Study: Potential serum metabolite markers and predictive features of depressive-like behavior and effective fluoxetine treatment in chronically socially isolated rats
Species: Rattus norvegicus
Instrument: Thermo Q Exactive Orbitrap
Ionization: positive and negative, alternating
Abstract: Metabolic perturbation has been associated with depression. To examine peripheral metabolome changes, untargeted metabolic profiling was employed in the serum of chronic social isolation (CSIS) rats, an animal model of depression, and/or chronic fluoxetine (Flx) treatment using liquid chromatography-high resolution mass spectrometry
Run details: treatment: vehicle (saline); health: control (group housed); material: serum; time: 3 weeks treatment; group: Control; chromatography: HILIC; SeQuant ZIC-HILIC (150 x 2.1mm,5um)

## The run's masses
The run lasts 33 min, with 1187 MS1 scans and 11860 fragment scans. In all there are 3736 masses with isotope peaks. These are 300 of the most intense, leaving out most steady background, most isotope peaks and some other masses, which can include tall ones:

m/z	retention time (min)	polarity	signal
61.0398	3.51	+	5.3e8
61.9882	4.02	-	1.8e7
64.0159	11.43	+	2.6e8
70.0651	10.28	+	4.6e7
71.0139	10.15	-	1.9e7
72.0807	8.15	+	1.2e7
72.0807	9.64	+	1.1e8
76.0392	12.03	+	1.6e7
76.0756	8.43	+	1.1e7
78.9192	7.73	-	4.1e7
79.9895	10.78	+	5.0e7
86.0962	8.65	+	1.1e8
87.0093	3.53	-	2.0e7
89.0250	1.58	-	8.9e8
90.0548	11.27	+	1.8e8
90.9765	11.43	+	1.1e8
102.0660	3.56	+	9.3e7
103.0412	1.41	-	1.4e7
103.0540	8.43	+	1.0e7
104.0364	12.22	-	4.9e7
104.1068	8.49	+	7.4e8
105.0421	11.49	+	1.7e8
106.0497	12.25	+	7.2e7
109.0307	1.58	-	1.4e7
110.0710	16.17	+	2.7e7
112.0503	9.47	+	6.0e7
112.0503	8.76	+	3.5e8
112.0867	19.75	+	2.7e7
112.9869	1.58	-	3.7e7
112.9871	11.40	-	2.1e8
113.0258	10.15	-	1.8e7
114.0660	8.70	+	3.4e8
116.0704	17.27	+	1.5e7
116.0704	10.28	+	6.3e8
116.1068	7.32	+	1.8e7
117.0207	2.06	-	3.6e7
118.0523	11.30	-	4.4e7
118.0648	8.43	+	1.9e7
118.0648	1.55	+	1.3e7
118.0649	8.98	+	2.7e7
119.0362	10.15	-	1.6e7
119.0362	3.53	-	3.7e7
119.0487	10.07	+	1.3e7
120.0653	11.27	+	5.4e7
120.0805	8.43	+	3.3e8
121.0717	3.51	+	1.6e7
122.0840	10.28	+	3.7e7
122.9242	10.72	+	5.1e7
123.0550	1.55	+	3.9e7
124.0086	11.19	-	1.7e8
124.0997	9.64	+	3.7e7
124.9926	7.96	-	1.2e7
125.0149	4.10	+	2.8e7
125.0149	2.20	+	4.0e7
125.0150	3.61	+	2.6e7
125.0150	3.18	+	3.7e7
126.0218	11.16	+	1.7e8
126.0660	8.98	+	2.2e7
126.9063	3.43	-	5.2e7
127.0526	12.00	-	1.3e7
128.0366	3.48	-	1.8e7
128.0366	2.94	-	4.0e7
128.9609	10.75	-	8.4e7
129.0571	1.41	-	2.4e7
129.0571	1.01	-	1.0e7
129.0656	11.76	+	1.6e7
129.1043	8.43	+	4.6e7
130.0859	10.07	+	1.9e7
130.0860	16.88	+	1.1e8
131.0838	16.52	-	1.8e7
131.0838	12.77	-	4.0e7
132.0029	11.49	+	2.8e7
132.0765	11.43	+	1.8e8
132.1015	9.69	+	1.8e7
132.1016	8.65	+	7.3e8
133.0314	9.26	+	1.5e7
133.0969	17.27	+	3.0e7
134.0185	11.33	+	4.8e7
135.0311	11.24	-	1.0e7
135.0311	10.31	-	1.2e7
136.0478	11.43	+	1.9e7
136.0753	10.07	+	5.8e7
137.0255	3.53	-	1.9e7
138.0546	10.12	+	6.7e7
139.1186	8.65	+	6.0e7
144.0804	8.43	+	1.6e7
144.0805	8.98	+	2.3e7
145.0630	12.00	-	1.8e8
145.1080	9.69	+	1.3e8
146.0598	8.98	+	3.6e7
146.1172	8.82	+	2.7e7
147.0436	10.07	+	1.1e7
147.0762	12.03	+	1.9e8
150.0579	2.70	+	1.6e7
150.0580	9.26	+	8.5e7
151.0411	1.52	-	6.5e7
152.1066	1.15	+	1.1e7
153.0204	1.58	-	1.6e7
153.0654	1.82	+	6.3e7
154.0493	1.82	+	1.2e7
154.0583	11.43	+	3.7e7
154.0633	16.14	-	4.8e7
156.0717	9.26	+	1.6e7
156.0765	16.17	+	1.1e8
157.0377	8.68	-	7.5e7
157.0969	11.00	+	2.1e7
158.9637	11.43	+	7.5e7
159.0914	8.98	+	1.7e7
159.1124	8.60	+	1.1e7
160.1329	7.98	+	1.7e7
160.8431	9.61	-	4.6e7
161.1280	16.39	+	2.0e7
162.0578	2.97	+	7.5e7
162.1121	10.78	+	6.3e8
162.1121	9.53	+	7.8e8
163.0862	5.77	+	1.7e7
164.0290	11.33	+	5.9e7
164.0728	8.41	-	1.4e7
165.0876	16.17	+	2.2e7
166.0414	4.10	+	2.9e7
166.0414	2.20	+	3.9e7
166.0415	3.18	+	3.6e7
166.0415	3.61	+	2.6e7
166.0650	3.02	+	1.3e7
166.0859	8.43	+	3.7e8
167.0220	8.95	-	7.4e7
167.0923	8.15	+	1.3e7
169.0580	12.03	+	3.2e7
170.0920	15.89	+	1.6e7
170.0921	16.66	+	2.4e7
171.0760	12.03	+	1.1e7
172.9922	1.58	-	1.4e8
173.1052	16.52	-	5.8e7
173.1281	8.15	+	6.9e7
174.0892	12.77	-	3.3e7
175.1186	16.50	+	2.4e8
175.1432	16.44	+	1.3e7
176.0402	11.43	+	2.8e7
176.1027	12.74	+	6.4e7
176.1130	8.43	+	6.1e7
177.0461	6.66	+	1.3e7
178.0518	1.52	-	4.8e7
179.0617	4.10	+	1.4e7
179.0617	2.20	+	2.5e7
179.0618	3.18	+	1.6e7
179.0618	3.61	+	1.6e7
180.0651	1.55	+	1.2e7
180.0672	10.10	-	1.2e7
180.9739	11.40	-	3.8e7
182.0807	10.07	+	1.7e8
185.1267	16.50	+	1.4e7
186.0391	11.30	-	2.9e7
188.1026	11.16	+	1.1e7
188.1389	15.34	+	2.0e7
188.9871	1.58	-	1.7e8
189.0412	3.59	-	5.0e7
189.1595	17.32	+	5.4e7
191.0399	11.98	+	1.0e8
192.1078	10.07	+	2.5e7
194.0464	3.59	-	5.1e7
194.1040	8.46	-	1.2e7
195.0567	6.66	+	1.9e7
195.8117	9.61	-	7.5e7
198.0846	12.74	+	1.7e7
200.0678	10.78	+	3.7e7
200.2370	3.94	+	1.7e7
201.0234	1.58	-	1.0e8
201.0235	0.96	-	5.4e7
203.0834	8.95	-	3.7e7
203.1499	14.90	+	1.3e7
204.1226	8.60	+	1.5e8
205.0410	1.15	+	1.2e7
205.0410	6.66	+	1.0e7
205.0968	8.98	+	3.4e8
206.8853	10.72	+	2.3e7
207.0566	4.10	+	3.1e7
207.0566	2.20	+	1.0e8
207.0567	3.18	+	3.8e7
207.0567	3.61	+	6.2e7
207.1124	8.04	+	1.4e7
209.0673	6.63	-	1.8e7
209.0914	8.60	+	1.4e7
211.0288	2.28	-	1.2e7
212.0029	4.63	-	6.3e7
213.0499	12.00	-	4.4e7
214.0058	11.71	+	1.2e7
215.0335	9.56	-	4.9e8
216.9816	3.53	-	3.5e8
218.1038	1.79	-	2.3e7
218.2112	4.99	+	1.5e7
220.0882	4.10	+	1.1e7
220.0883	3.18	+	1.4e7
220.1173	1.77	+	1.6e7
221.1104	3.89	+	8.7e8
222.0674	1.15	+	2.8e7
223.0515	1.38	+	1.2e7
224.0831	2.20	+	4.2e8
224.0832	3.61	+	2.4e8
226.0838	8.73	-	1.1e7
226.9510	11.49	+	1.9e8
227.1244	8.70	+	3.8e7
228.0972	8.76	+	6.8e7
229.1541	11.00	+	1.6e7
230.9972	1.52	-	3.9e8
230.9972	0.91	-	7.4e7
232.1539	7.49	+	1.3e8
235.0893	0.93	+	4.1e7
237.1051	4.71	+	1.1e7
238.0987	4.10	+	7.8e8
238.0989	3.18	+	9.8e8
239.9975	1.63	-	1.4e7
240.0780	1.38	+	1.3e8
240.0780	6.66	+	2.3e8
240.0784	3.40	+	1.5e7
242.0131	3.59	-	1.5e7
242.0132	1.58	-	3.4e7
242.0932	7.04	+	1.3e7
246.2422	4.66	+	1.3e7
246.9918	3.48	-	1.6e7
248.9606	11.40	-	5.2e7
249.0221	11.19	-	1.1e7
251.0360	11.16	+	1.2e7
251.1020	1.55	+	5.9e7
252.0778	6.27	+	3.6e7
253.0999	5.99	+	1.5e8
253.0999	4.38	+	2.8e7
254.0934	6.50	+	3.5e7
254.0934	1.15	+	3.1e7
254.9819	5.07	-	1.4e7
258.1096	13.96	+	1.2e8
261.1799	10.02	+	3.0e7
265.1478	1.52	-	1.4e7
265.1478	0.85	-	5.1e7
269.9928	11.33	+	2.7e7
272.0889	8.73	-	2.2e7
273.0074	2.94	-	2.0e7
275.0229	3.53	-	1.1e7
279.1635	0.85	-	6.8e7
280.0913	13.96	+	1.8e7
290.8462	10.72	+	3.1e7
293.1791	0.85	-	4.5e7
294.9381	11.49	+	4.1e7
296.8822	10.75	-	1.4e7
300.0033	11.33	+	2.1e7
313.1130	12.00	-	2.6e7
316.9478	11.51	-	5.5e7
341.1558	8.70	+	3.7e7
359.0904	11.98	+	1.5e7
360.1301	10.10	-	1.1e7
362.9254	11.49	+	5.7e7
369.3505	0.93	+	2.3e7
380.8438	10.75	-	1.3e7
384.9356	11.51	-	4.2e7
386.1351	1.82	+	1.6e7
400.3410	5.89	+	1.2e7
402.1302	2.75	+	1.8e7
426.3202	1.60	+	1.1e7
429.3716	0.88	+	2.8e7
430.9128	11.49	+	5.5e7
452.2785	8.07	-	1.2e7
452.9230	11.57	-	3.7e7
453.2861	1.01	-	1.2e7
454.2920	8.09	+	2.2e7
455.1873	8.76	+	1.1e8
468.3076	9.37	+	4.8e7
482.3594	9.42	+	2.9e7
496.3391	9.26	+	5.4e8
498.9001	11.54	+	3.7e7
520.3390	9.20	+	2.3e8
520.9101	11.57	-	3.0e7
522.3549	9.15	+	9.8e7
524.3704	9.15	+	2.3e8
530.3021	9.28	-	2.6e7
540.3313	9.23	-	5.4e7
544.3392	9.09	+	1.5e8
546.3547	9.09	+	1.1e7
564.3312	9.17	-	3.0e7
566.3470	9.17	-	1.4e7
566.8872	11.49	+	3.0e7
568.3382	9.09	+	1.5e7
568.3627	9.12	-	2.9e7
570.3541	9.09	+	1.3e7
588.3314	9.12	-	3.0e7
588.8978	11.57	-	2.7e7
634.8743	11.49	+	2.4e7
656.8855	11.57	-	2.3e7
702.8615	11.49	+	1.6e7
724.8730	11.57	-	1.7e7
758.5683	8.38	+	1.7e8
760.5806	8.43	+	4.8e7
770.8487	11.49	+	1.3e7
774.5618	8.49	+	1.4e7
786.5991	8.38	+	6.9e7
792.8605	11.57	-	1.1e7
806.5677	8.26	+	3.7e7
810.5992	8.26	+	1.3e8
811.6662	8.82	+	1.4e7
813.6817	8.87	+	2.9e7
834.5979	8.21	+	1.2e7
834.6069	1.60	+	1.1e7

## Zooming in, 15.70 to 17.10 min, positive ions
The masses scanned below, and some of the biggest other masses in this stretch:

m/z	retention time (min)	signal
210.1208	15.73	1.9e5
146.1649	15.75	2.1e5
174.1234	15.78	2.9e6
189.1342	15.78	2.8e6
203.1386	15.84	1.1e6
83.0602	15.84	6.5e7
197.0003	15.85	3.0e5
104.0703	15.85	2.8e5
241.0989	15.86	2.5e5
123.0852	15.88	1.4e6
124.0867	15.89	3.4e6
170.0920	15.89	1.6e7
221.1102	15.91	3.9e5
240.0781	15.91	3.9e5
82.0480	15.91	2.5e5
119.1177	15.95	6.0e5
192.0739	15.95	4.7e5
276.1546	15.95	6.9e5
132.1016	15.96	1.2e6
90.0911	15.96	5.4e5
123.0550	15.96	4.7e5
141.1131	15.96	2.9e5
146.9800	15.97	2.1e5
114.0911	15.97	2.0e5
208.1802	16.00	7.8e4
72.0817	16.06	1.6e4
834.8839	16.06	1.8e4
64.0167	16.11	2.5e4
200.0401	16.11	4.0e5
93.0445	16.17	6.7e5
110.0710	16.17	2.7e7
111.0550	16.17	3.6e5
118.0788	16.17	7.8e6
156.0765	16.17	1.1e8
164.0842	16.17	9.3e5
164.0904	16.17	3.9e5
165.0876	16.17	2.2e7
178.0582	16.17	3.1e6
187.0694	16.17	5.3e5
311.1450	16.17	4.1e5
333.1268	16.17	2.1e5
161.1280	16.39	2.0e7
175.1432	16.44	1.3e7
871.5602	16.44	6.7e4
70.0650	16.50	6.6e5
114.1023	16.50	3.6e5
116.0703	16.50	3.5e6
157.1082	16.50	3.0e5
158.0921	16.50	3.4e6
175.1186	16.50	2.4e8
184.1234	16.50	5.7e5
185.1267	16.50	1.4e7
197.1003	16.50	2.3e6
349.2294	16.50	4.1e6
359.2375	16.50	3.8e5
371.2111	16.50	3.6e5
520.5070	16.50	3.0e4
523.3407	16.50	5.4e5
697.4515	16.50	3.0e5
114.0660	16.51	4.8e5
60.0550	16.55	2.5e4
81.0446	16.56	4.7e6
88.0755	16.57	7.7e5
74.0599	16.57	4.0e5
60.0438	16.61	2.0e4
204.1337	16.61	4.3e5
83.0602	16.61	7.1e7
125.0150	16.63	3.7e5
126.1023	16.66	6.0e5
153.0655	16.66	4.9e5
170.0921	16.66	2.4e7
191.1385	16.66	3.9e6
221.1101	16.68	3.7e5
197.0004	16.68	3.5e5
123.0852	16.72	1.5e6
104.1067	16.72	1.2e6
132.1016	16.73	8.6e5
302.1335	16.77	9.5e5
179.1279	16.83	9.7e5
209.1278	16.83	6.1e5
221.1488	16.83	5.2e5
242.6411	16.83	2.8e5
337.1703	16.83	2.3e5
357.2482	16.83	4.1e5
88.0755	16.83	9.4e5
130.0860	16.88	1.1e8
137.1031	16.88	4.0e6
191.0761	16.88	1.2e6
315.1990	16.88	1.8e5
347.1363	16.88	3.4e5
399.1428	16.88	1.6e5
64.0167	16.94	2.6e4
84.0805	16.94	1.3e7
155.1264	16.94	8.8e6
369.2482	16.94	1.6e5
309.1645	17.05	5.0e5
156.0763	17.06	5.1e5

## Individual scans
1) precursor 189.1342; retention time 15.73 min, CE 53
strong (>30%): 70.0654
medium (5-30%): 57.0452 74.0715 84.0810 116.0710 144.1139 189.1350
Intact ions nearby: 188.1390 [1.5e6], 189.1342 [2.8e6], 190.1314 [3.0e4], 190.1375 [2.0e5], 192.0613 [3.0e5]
Likely formula C7H16N4O2 ([M+H]+, ion C7H17N4O2+).
Peaks:
57.0452 C2H5N2+ (C5H12N2O2 lost)
70.0654 C4H8N+ (C3H9N3O2 lost)
84.0810 C5H10N+ (C2H7N3O2 lost)
116.0710 C5H10NO2+ (C2H7N3 lost)
144.1139 C6H14N3O+ (CH3NO lost)
189.1350 C7H17N4O2+ precursor
Structure candidates for C7H16N4O2 [M+H]+, most likely first:
0.11 N(5)-methyl-arginine, CN(CCCC(N)C(=O)O)C(=N)N
0.89 none of these

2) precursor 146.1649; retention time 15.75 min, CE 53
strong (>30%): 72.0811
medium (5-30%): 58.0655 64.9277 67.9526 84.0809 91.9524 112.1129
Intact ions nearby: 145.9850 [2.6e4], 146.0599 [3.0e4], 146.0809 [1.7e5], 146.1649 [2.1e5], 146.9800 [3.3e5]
C7H19N3, seen as [M+H]+. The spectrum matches spermidine, NCCCCNCCCN (MSI level 2).
Peaks:
58.0655 C3H8N+ (C4H12N2 lost)
72.0811 C4H10N+ (piece *CCCCN)

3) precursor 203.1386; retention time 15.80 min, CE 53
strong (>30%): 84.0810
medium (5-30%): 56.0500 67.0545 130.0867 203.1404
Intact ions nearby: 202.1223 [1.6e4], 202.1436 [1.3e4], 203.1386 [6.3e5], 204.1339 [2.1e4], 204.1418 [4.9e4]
Likely formula C9H18N2O3 ([M+H]+, ion C9H19N2O3+).
Peaks:
56.0500 C3H6N+ (C6H13NO3 lost)
67.0545 C5H7+ (C4H12N2O3 lost)
84.0810 C5H10N+ (C4H9NO3 lost)
130.0867 C6H12NO2+ (C3H7NO lost)
203.1404 C9H19N2O3+ precursor

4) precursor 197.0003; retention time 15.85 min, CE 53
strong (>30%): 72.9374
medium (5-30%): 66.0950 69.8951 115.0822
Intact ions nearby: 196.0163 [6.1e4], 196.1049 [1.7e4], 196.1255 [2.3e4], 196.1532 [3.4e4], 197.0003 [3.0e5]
Reads as inorganic or metal-containing ion.

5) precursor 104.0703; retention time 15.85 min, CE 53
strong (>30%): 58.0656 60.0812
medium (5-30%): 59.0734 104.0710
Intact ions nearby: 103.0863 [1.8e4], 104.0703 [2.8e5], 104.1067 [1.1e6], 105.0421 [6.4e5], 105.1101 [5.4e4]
Likely formula C4H9NO2 ([M+H]+, ion C4H10NO2+). The spectrum may be mixed.
Peaks:
58.0656 C3H8N+ (CH2O2 lost)
60.0812 C3H10N+ (CO2 lost)
104.0710 C4H10NO2+ precursor

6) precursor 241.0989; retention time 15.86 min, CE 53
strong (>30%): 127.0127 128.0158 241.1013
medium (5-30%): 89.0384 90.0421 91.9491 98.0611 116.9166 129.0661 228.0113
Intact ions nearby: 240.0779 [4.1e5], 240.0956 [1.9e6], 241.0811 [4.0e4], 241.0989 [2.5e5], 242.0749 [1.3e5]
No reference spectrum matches. No formula scored well.

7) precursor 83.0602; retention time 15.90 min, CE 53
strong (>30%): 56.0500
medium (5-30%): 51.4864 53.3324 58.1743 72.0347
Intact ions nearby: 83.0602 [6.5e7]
The ion is C4H7N2+. A better scan would help confirm this.
Peaks:
56.0500 C3H6N+ (HCN lost)
Structure candidates for C4H6N2 [M+H]+, most likely first:
0.24 Fomepizole, Cc1cn[nH]c1
0.04 2-(aziridin-1-yl)acetonitrile, N#CCN1CC1
0.03 4-methylimidazole, Cc1cnc[nH]1
0.03 2-aminobut-3-enenitrile, C=CC(N)C#N
0.66 none of these

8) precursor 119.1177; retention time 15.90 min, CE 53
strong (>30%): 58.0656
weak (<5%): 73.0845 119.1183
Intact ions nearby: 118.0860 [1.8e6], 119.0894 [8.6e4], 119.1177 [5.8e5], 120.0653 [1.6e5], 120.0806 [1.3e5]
The ion is C5H15N2O+.
Peaks:
58.0656 C3H8N+ (C2H7NO lost)
119.1183 C5H15N2O+ precursor
Structure candidates for C5H14N2O [M+H]+, most likely first:
0.09 1-amino-3-(ethylamino)propan-1-ol, CCNCCC(N)O
0.05 1-amino-3-(dimethylamino)propan-1-ol, CN(C)CCC(N)O
0.04 1-[2-(methylamino)ethoxy]ethanamine, CNCCOC(C)N
0.82 none of these

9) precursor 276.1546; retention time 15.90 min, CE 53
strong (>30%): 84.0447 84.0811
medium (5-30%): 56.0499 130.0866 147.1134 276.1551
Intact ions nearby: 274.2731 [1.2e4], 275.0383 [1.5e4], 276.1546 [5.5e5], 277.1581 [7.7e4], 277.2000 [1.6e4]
Likely formula C11H21N3O5 ([M+H]+, ion C11H22N3O5+).
Peaks:
56.0499 C3H6N+
84.0447 C4H6NO+ (C7H16N2O4 lost)
84.0811 C5H10N+ (C6H12N2O5 lost)
130.0866 C6H12NO2+ (C5H10N2O3 lost)
147.1134 C6H15N2O2+ (C5H7NO3 lost)
276.1551 C11H22N3O5+ precursor
Structure candidates for C11H21N3O5 [M+H]+, most likely first:
0.22 gamma-Glutamyllysine, NCCCCC(NC(=O)CCC(N)C(=O)O)C(=O)O
0.10 lysylglutamic acid, NCCCCC(N)C(=O)NC(CCC(=O)O)C(=O)O
0.04 H-Glu-Lys-OH, NCCCCC(NC(=O)C(N)CCC(=O)O)C(=O)O
0.04 NC(CCCCNC(=O)CCC(N)C(=O)O)C(=O)O
0.60 none of these

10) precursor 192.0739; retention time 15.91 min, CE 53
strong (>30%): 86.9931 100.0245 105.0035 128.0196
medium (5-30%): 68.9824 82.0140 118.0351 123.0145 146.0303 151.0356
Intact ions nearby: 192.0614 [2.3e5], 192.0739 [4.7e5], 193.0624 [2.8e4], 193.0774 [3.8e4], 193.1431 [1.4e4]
The ion is C7H11N3NaO2+. Another ion of the same compound would help confirm this. Some main peaks are unassigned, so the spectrum may be mixed.

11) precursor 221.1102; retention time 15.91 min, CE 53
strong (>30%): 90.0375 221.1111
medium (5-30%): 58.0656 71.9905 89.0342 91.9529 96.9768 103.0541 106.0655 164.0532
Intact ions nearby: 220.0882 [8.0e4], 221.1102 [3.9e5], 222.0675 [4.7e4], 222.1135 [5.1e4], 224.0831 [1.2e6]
[M+H]+ of C12H16N2S; probably Xylazine, Cc1cccc(C)c1NC1=NCCCS1 or a near isomer.
Peaks:
58.0656 C3H8N+ (C9H9NS lost)
71.9905 C2H2NS+ (C10H15N lost)
90.0375 C3H8NS+ (C9H9N lost)
103.0541 C8H7+ (C4H10N2S lost)
106.0655 C7H8N+ (C5H9NS lost)
164.0532 C9H10NS+ (C3H7N lost)
221.1111 C12H17N2S+ precursor
Structure candidates for C12H16N2S [M+H]+, most likely first:
0.43 Xylazine, Cc1cccc(C)c1NC1=NCCCS1
0.57 none of these

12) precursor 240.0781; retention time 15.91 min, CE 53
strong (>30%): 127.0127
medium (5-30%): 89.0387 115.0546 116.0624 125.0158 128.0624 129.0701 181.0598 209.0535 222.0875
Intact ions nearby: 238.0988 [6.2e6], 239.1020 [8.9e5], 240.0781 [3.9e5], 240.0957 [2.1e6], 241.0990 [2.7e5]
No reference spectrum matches. No formula scored well. The spectrum may be mixed.

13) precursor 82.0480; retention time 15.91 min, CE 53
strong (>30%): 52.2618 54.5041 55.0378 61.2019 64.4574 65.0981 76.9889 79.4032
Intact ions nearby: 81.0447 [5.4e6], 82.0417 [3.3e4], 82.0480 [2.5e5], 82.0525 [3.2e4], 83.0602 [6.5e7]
The ion is C4H5N2+. The selected precursor is its M+1 isotope peak.

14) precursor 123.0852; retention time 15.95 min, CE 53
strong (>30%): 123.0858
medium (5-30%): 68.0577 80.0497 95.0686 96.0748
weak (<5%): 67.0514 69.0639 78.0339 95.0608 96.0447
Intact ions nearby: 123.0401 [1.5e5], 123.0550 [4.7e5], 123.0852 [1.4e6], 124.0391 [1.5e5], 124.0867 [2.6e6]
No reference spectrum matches. No formula scored well. Precursor loses HCN to 96.0748.

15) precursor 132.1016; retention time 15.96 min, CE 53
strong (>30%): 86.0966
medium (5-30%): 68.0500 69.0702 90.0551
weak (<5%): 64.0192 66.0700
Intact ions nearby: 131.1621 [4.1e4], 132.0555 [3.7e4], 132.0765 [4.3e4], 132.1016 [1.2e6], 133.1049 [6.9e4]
Tentatively Leucine, CC(C)CC(N)C(=O)O or a related isomer (C6H13NO2, [M+H]+).
Peaks:
68.0500 C4H6N+
69.0702 C5H9+ (CH5NO2 lost)
86.0966 C5H12N+ (CH2O2 lost)
90.0551 C3H8NO2+ (C3H6 lost)

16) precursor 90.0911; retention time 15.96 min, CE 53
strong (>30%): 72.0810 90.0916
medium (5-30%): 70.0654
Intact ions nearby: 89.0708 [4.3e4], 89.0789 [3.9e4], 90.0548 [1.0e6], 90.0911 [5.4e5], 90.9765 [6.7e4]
Tentatively Dimethylethanolamine, CN(C)CCO (C4H11NO, [M+H]+). The spectrum may be mixed.
Peaks:
72.0810 C4H10N+ (H2O lost)
90.0916 C4H12NO+ precursor
Structure candidates for C4H11NO [M+H]+, most likely first:
0.58 Dimethylethanolamine, CN(C)CCO
0.42 none of these

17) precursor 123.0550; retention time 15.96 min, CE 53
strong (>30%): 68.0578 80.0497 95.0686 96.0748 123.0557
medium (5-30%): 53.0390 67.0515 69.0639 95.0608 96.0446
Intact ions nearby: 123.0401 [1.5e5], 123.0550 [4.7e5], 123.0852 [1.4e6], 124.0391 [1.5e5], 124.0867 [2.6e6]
The ion is C6H7N2O+. The spectrum may be mixed.

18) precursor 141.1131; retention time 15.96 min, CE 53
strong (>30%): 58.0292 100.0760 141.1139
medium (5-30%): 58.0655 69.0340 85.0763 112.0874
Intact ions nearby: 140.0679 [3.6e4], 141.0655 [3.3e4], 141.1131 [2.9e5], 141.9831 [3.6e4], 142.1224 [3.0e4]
The ion is C6H13N4+. Some main peaks are unassigned, so the spectrum may be mixed.

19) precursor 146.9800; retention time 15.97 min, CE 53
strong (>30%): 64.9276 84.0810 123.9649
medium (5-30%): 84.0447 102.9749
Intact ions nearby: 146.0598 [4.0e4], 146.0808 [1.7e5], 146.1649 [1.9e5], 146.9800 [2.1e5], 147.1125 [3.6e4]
Reads as inorganic or metal-containing ion.

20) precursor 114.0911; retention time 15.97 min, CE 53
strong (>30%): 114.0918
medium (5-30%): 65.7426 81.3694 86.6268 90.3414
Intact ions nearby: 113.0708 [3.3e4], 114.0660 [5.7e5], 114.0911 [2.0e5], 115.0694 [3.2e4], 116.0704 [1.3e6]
The ion is C6H12NO+. A better scan would help confirm this. The spectrum may be mixed.

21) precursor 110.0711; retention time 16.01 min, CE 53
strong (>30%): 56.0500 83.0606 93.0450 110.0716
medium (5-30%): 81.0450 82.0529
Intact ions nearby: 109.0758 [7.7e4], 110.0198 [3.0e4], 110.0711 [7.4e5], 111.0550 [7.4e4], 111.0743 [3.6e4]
The ion is C5H8N3+. May be an in-source fragment.
Peaks:
56.0500 C3H6N+ (C2H2N2 lost)
81.0450 C4H5N2+ (CH3N lost)
83.0606 C4H7N2+ (HCN lost)
93.0450 C5H5N2+ (NH3 lost)
110.0716 C5H8N3+ precursor

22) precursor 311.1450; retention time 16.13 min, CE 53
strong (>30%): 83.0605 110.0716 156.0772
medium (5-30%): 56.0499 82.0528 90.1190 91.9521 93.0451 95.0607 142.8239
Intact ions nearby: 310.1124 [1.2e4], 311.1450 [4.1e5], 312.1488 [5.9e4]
The ion is C12H19N6O4+.
Peaks:
56.0499 C3H6N+
83.0605 C4H7N2+
93.0451 C5H5N2+
95.0607 C5H7N2+
110.0716 C5H8N3+
156.0772 C6H10N3O2+ (C6H9N3O2 lost)

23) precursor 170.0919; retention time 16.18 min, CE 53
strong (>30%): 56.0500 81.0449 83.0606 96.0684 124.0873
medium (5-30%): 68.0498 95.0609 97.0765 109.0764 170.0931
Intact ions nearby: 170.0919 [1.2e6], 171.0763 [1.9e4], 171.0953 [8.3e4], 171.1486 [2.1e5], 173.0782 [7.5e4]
[M+H]+ of C7H11N3O2, probably 1-Methyl-L-histidine, Cn1cnc(CC(N)C(=O)O)c1. Likely class: Carboxylic acids and derivatives.
Peaks:
56.0500 C3H6N+ (C4H6N2O2 lost)
68.0498 C4H6N+ (C3H6N2O2 lost)
81.0449 C4H5N2+ (piece *c1cn(C)cn1)
83.0606 C4H7N2+ (piece *c1cn(C)cn1)
95.0609 C5H7N2+ (piece *Cc1cn(C)cn1)
97.0765 C5H9N2+ (piece *Cc1cn(C)cn1)
109.0764 C6H9N2+ (CH3NO2 lost)
124.0873 C6H10N3+ (CH2O2 lost)
170.0931 C7H12N3O2+ precursor
Structure candidates for C7H11N3O2 [M+H]+, most likely first:
0.88 1-Methyl-L-histidine, Cn1cnc(CC(N)C(=O)O)c1
0.12 none of these

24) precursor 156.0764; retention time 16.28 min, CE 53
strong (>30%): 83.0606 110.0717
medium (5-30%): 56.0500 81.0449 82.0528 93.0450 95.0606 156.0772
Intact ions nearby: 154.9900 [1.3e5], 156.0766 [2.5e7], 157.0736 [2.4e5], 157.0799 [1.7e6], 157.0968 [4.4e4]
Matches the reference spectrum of histidine. Formula C6H9N3O2, ion [M+H]+, structure NC(Cc1cnc[nH]1)C(=O)O.
Peaks:
56.0500 C3H6N+ (C3H4N2O2 lost)
81.0449 C4H5N2+ (piece *Cc1cnc[nH]1)
83.0606 C4H7N2+ (piece *Cc1cnc[nH]1)
93.0450 C5H5N2+ (CH5NO2 lost)
95.0606 C5H7N2+ (CH3NO2 lost)
110.0717 C5H8N3+ histidine immonium
156.0772 C6H10N3O2+ precursor

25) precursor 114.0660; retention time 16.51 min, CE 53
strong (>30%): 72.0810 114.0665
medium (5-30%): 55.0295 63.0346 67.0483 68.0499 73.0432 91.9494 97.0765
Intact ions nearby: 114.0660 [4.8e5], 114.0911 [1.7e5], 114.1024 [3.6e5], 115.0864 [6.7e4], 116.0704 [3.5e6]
Likely formula C4H7N3O ([M+H]+, ion C4H8N3O+). The spectrum may be mixed.

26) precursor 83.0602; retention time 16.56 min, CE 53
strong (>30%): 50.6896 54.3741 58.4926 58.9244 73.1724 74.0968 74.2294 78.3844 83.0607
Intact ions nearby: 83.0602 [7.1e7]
Best ion formula, uncertain: C4H7N2+. A better scan would help confirm this. Some main peaks are unassigned, so the spectrum may be mixed.

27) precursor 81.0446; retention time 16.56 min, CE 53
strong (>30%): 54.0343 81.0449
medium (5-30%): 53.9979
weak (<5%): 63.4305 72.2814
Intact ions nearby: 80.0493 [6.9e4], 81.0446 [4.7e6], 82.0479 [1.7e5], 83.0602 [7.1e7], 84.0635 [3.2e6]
Likely formula C4H4N2 ([M+H]+, ion C4H5N2+).
Peaks:
54.0343 C3H4N+ (HCN lost)
81.0449 C4H5N2+ precursor
Structure candidates for C4H4N2 [M+H]+, most likely first:
0.29 Pyrimidine, c1cncnc1
0.07 Pyridazine, c1ccnnc1
0.07 Pyrazine, c1cnccn1
0.57 none of these

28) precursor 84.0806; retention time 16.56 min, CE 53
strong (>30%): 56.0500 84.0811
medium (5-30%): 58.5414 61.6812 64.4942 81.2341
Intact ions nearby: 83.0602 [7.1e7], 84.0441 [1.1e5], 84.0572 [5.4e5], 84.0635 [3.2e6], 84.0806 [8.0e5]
The ion is C5H10N+. A better scan would help confirm this. The spectrum may be mixed.
Peaks:
56.0500 C3H6N+ (C2H4 lost)
84.0811 C5H10N+ precursor
Structure candidates for C5H11NO [M+H-H2O]+, most likely first:
0.16 Prolinol, OCC1CCCN1
0.84 none of these

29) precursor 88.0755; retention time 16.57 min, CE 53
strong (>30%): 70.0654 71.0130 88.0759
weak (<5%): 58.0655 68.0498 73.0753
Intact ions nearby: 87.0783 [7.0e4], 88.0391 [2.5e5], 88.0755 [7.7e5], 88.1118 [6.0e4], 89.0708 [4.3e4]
Likely formula C4H9NO ([M+H]+, ion C4H10NO+).

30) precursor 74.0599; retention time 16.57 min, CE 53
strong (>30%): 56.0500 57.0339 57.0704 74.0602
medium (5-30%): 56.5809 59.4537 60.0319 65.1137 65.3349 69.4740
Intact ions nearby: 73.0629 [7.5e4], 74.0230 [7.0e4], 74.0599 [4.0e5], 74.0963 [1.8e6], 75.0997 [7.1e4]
Likely formula C3H7NO ([M+H]+, ion C3H8NO+). The spectrum may be mixed.
Peaks:
56.0500 C3H6N+ (H2O lost)
57.0339 C3H5O+ (NH3 lost)
74.0602 C3H8NO+ precursor
Structure candidates for C3H7NO [M+H]+, most likely first:
0.51 Aminoacetone, CC(=O)CN
0.49 none of these

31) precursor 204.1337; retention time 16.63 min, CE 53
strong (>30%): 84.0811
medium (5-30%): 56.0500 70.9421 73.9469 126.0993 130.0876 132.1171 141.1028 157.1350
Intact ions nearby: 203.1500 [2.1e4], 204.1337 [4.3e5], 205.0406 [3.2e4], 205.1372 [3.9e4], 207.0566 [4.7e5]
Likely formula C8H17N3O3 ([M+H]+, ion C8H18N3O3+). Likely class: Carboxylic acids and derivatives.
Peaks:
56.0500 C3H6N+ (C5H12N2O3 lost)
84.0811 C5H10N+ (C3H8N2O3 lost)
130.0876 C6H12NO2+ (C2H6N2O lost)
141.1028 C7H13N2O+ (CH5NO2 lost)
Structure candidates for C8H17N3O3 [M+H]+, most likely first:
0.16 N(6)-glycyl-lysine, NCC(=O)NCCCCC(N)C(=O)O
0.09 GK dipeptide, NCCCCC(NC(=O)CN)C(=O)O
0.75 none of these

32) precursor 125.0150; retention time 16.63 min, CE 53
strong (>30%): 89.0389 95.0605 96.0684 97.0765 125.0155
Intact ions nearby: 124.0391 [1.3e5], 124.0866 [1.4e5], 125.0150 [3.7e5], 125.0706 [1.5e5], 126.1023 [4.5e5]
The ion is C7H6Cl+. A better scan would help confirm this.

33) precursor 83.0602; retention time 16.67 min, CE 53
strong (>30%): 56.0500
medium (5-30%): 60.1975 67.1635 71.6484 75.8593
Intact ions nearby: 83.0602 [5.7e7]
The ion is C4H7N2+. A better scan would help confirm this.
Peaks:
56.0500 C3H6N+ (HCN lost)
Structure candidates for C4H6N2 [M+H]+, most likely first:
0.13 Fomepizole, Cc1cn[nH]c1
0.03 1-Methylimidazole, Cn1ccnc1
0.84 none of these

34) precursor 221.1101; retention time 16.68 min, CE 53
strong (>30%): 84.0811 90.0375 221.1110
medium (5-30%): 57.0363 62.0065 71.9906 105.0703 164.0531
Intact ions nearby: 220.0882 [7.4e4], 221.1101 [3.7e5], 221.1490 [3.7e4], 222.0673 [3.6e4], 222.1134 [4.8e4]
Tentatively Xylazine, Cc1cccc(C)c1NC1=NCCCS1 (C12H16N2S, [M+H]+). Likely class: Benzene and substituted derivatives.
Peaks:
62.0065 CH4NS+ (C11H13N lost)
71.9906 C2H2NS+ (C10H15N lost)
84.0811 C5H10N+ (C7H7NS lost)
90.0375 C3H8NS+ (C9H9N lost)
105.0703 C8H9+ (C4H8N2S lost)
164.0531 C9H10NS+ (C3H7N lost)
221.1110 C12H17N2S+ precursor
Structure candidates for C12H16N2S [M+H]+, most likely first:
0.70 Xylazine, Cc1cccc(C)c1NC1=NCCCS1
0.04 N-(2,4-dimethylphenyl)-5,6-dihydro-4H-1,3-thiazin-2-amine, Cc1ccc(NC2=NCCCS2)c(C)c1
0.26 none of these

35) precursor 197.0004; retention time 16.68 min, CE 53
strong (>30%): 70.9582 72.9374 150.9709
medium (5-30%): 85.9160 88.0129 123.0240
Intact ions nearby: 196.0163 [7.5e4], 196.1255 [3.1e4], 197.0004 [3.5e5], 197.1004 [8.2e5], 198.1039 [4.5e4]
Reads as inorganic or metal-containing ion. The spectrum may be mixed.

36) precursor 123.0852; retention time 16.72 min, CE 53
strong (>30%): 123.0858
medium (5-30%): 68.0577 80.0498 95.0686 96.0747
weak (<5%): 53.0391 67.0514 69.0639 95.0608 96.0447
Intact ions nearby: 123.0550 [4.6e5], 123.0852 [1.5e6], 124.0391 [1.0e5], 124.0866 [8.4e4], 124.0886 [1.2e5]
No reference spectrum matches. No formula scored well. Precursor loses HCN to 96.0747.

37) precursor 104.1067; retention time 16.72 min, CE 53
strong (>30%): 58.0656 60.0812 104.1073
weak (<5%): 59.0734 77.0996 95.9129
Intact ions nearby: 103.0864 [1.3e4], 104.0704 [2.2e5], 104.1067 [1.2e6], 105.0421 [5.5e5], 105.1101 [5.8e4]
Tentatively Choline, C[N+](C)(C)CCO (C5H14NO, [M]+).
Peaks:
58.0656 C3H8N+ (C2H6O lost)
60.0812 C3H10N+ (C2H4O lost)
104.1073 C5H14NO+ precursor
Structure candidates for C5H14NO [M]+, most likely first:
0.67 Choline, C[N+](C)(C)CCO
0.33 none of these

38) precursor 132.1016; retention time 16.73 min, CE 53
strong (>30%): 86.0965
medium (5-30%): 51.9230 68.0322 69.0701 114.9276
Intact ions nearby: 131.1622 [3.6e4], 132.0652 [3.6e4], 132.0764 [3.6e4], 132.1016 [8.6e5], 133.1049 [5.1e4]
Likely formula C6H13NO2 ([M+H]+, ion C6H14NO2+). Likely class: Carboxylic acids and derivatives.
Peaks:
69.0701 C5H9+ (CH5NO2 lost)
86.0965 C5H12N+ (CH2O2 lost)
Structure candidates for C6H13NO2 [M+H]+, most likely first:
0.34 Leucine, CC(C)CC(N)C(=O)O
0.07 Norleucine, CCCCC(N)C(=O)O
0.04 Isoleucine, CCC(C)C(N)C(=O)O
0.55 none of these

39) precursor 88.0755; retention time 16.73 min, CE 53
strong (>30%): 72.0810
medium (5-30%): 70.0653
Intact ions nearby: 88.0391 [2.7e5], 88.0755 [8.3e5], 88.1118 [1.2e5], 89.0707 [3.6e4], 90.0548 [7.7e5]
Likely formula C4H9NO ([M+H]+, ion C4H10NO+).

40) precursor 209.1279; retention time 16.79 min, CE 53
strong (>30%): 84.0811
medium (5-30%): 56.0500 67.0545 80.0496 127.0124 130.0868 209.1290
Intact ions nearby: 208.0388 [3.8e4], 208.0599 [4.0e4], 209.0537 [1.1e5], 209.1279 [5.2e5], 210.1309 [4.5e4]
The ion is C11H17N2O2+.
Peaks:
56.0500 C3H6N+ (C8H11NO2 lost)
67.0545 C5H7+ (C6H10N2O2 lost)
80.0496 C5H6N+ (C6H11NO2 lost)
84.0811 C5H10N+ (C6H7NO2 lost)
130.0868 C6H12NO2+ (C5H5N lost)
209.1290 C11H17N2O2+ precursor

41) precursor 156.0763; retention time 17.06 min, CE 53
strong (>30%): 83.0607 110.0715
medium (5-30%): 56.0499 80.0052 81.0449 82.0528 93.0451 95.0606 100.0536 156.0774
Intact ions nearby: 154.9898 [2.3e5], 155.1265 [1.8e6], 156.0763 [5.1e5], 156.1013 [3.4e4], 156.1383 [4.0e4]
C6H9N3O2, seen as [M+H]+. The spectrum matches histidine, NC(Cc1cnc[nH]1)C(=O)O (MSI level 2).
Peaks:
56.0499 C3H6N+ (C3H4N2O2 lost)
81.0449 C4H5N2+ (piece *Cc1cnc[nH]1)
83.0607 C4H7N2+ (piece *Cc1cnc[nH]1)
93.0451 C5H5N2+ (CH5NO2 lost)
95.0606 C5H7N2+ (CH3NO2 lost)
110.0715 C5H8N3+ histidine immonium
156.0774 C6H10N3O2+ precursor

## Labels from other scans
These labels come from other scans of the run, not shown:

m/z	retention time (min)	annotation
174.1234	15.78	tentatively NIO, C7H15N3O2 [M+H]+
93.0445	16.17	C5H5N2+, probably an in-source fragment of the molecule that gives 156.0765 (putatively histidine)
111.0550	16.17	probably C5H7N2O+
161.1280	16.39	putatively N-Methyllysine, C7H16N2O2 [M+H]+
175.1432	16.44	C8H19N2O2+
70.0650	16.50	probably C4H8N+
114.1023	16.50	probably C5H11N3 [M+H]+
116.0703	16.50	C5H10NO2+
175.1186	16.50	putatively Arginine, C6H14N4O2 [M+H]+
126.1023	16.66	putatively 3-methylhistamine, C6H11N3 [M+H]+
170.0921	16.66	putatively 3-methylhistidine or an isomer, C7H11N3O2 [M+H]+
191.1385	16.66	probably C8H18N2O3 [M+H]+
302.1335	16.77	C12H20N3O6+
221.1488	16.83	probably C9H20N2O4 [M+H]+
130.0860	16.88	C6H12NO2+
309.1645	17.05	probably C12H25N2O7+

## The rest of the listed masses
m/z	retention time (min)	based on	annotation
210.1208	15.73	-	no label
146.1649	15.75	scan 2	putatively spermidine, C7H19N3 [M+H]+
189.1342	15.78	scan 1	probably C7H16N4O2 [M+H]+
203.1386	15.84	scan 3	probably C9H18N2O3 [M+H]+
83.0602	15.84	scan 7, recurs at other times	probably C4H7N2+ (perhaps background, or a peak's tail)
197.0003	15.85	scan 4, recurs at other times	probably an inorganic or metal-containing ion (perhaps background, or a peak's tail)
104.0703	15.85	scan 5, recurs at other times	probably C4H9NO2 [M+H]+ (the spectrum may be mixed) (perhaps background, or a peak's tail)
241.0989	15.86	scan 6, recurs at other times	no label (perhaps background, or a peak's tail)
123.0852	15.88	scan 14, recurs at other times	no label (perhaps background, or a peak's tail)
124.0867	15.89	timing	probably an in-source fragment of the molecule that gives 170.0920 (likely 1-Methyl-L-histidine)
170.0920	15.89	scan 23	likely 1-Methyl-L-histidine, C7H11N3O2 [M+H]+
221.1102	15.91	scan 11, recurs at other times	likely Xylazine or an isomer, C12H16N2S [M+H]+ (perhaps background, or a peak's tail)
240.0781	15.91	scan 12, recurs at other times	no label (perhaps background, or a peak's tail)
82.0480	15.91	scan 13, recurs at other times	perhaps an isotope peak of C4H5N2+ (perhaps background, or a peak's tail)
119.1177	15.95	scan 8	C5H15N2O+
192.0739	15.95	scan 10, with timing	probably [M+Na]+ of the molecule that gives 170.0920 (likely 1-Methyl-L-histidine)
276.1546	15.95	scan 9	probably C11H21N3O5 [M+H]+
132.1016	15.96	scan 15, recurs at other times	tentatively Leucine or an isomer, C6H13NO2 [M+H]+ (perhaps background, or a peak's tail)
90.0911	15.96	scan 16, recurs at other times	tentatively Dimethylethanolamine, C4H11NO [M+H]+ (the spectrum may be mixed) (perhaps background, or a peak's tail)
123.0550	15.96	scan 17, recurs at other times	probably C6H7N2O+ (the spectrum may be mixed) (perhaps background, or a peak's tail)
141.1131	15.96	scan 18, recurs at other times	probably C6H13N4+ (the spectrum may be mixed) (perhaps background, or a peak's tail)
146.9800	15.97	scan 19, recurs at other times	probably an inorganic or metal-containing ion (perhaps background, or a peak's tail)
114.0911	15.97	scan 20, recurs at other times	probably C6H12NO+ (the spectrum may be mixed) (perhaps background, or a peak's tail)
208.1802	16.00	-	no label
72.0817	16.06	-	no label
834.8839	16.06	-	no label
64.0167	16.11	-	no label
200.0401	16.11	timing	probably [M+2Na-H]+ of the molecule that gives 156.0765 (putatively histidine)
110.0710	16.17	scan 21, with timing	C5H8N3+, probably an in-source fragment of the molecule that gives 156.0765 (putatively histidine)
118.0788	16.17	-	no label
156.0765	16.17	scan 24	putatively histidine, C6H9N3O2 [M+H]+
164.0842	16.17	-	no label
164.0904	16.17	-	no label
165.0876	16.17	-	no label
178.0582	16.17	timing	probably [M+Na]+ of the molecule that gives 156.0765 (putatively histidine)
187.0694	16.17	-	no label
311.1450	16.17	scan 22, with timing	probably [2M+H]+ of the molecule that gives 156.0765 (putatively histidine)
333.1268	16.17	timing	probably [2M+Na]+ of the molecule that gives 156.0765 (putatively histidine)
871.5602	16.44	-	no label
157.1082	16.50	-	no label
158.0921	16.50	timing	probably [M+H-NH3]+ of the molecule that gives 175.1186 (putatively Arginine)
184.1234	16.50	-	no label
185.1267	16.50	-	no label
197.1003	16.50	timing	probably [M+Na]+ of the molecule that gives 175.1186 (putatively Arginine)
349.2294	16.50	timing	probably [2M+H]+ of the molecule that gives 175.1186 (putatively Arginine)
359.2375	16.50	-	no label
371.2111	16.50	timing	probably [2M+Na]+ of the molecule that gives 175.1186 (putatively Arginine)
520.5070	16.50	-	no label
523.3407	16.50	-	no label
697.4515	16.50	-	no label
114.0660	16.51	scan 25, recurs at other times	probably C4H7N3O [M+H]+ (the spectrum may be mixed) (perhaps background, or a peak's tail)
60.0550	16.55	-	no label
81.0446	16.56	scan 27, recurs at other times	probably C4H4N2 [M+H]+ (perhaps background, or a peak's tail)
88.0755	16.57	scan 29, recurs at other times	probably C4H9NO [M+H]+ (perhaps background, or a peak's tail)
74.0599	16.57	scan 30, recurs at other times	probably C3H7NO [M+H]+ (the spectrum may be mixed) (perhaps background, or a peak's tail)
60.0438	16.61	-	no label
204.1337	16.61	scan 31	probably C8H17N3O3 [M+H]+
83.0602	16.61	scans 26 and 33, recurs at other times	tentatively C4H7N2+ (the spectrum may be mixed) (perhaps background, or a peak's tail)
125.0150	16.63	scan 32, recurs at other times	probably C7H6Cl+ (perhaps background, or a peak's tail)
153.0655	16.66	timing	probably [M+H-NH3]+ of the molecule that gives 170.0921 (putatively 3-methylhistidine or an isomer)
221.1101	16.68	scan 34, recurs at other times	tentatively Xylazine, C12H16N2S [M+H]+ (perhaps background, or a peak's tail)
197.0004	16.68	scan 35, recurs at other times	probably an inorganic or metal-containing ion (perhaps background, or a peak's tail)
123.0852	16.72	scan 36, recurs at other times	no label (perhaps background, or a peak's tail)
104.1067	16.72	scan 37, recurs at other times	tentatively Choline, C5H14NO [M]+ (perhaps background, or a peak's tail)
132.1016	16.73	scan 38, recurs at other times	probably C6H13NO2 [M+H]+ (perhaps background, or a peak's tail)
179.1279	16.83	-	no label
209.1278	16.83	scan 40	C11H17N2O2+
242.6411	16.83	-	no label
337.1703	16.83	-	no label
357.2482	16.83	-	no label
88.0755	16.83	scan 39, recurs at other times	probably C4H9NO [M+H]+ (perhaps background, or a peak's tail)
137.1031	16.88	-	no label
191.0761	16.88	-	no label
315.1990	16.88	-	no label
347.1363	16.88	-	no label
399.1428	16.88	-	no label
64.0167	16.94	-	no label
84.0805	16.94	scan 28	probably C5H10N+ (the spectrum may be mixed)
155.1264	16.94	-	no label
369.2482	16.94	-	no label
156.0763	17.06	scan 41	putatively histidine, C6H9N3O2 [M+H]+

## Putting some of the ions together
- At 15.89 min, 3 masses probably come from one molecule, likely 1-Methyl-L-histidine (C7H11N3O2): 170.0920 [M+H]+, 192.0739 [M+Na]+ and 124.0867 fragment.
- At 16.17 min, 7 masses probably come from one molecule, putatively histidine (C6H9N3O2): 156.0765 [M+H]+, 178.0582 [M+Na]+, 200.0401 [M+2Na-H]+, 311.1450 [2M+H]+, 333.1268 [2M+Na]+, 93.0445 fragment and 110.0710 fragment.
- At 16.50 min, 5 masses probably come from one molecule, putatively Arginine (C6H14N4O2): 175.1186 [M+H]+, 197.1003 [M+Na]+, 349.2294 [2M+H]+, 371.2111 [2M+Na]+ and 158.0921 [M+H-NH3]+.
- At 16.66 min, 2 masses probably come from one molecule, putatively 3-methylhistidine or an isomer (C7H11N3O2): 170.0921 [M+H]+ and 153.0655 [M+H-NH3]+.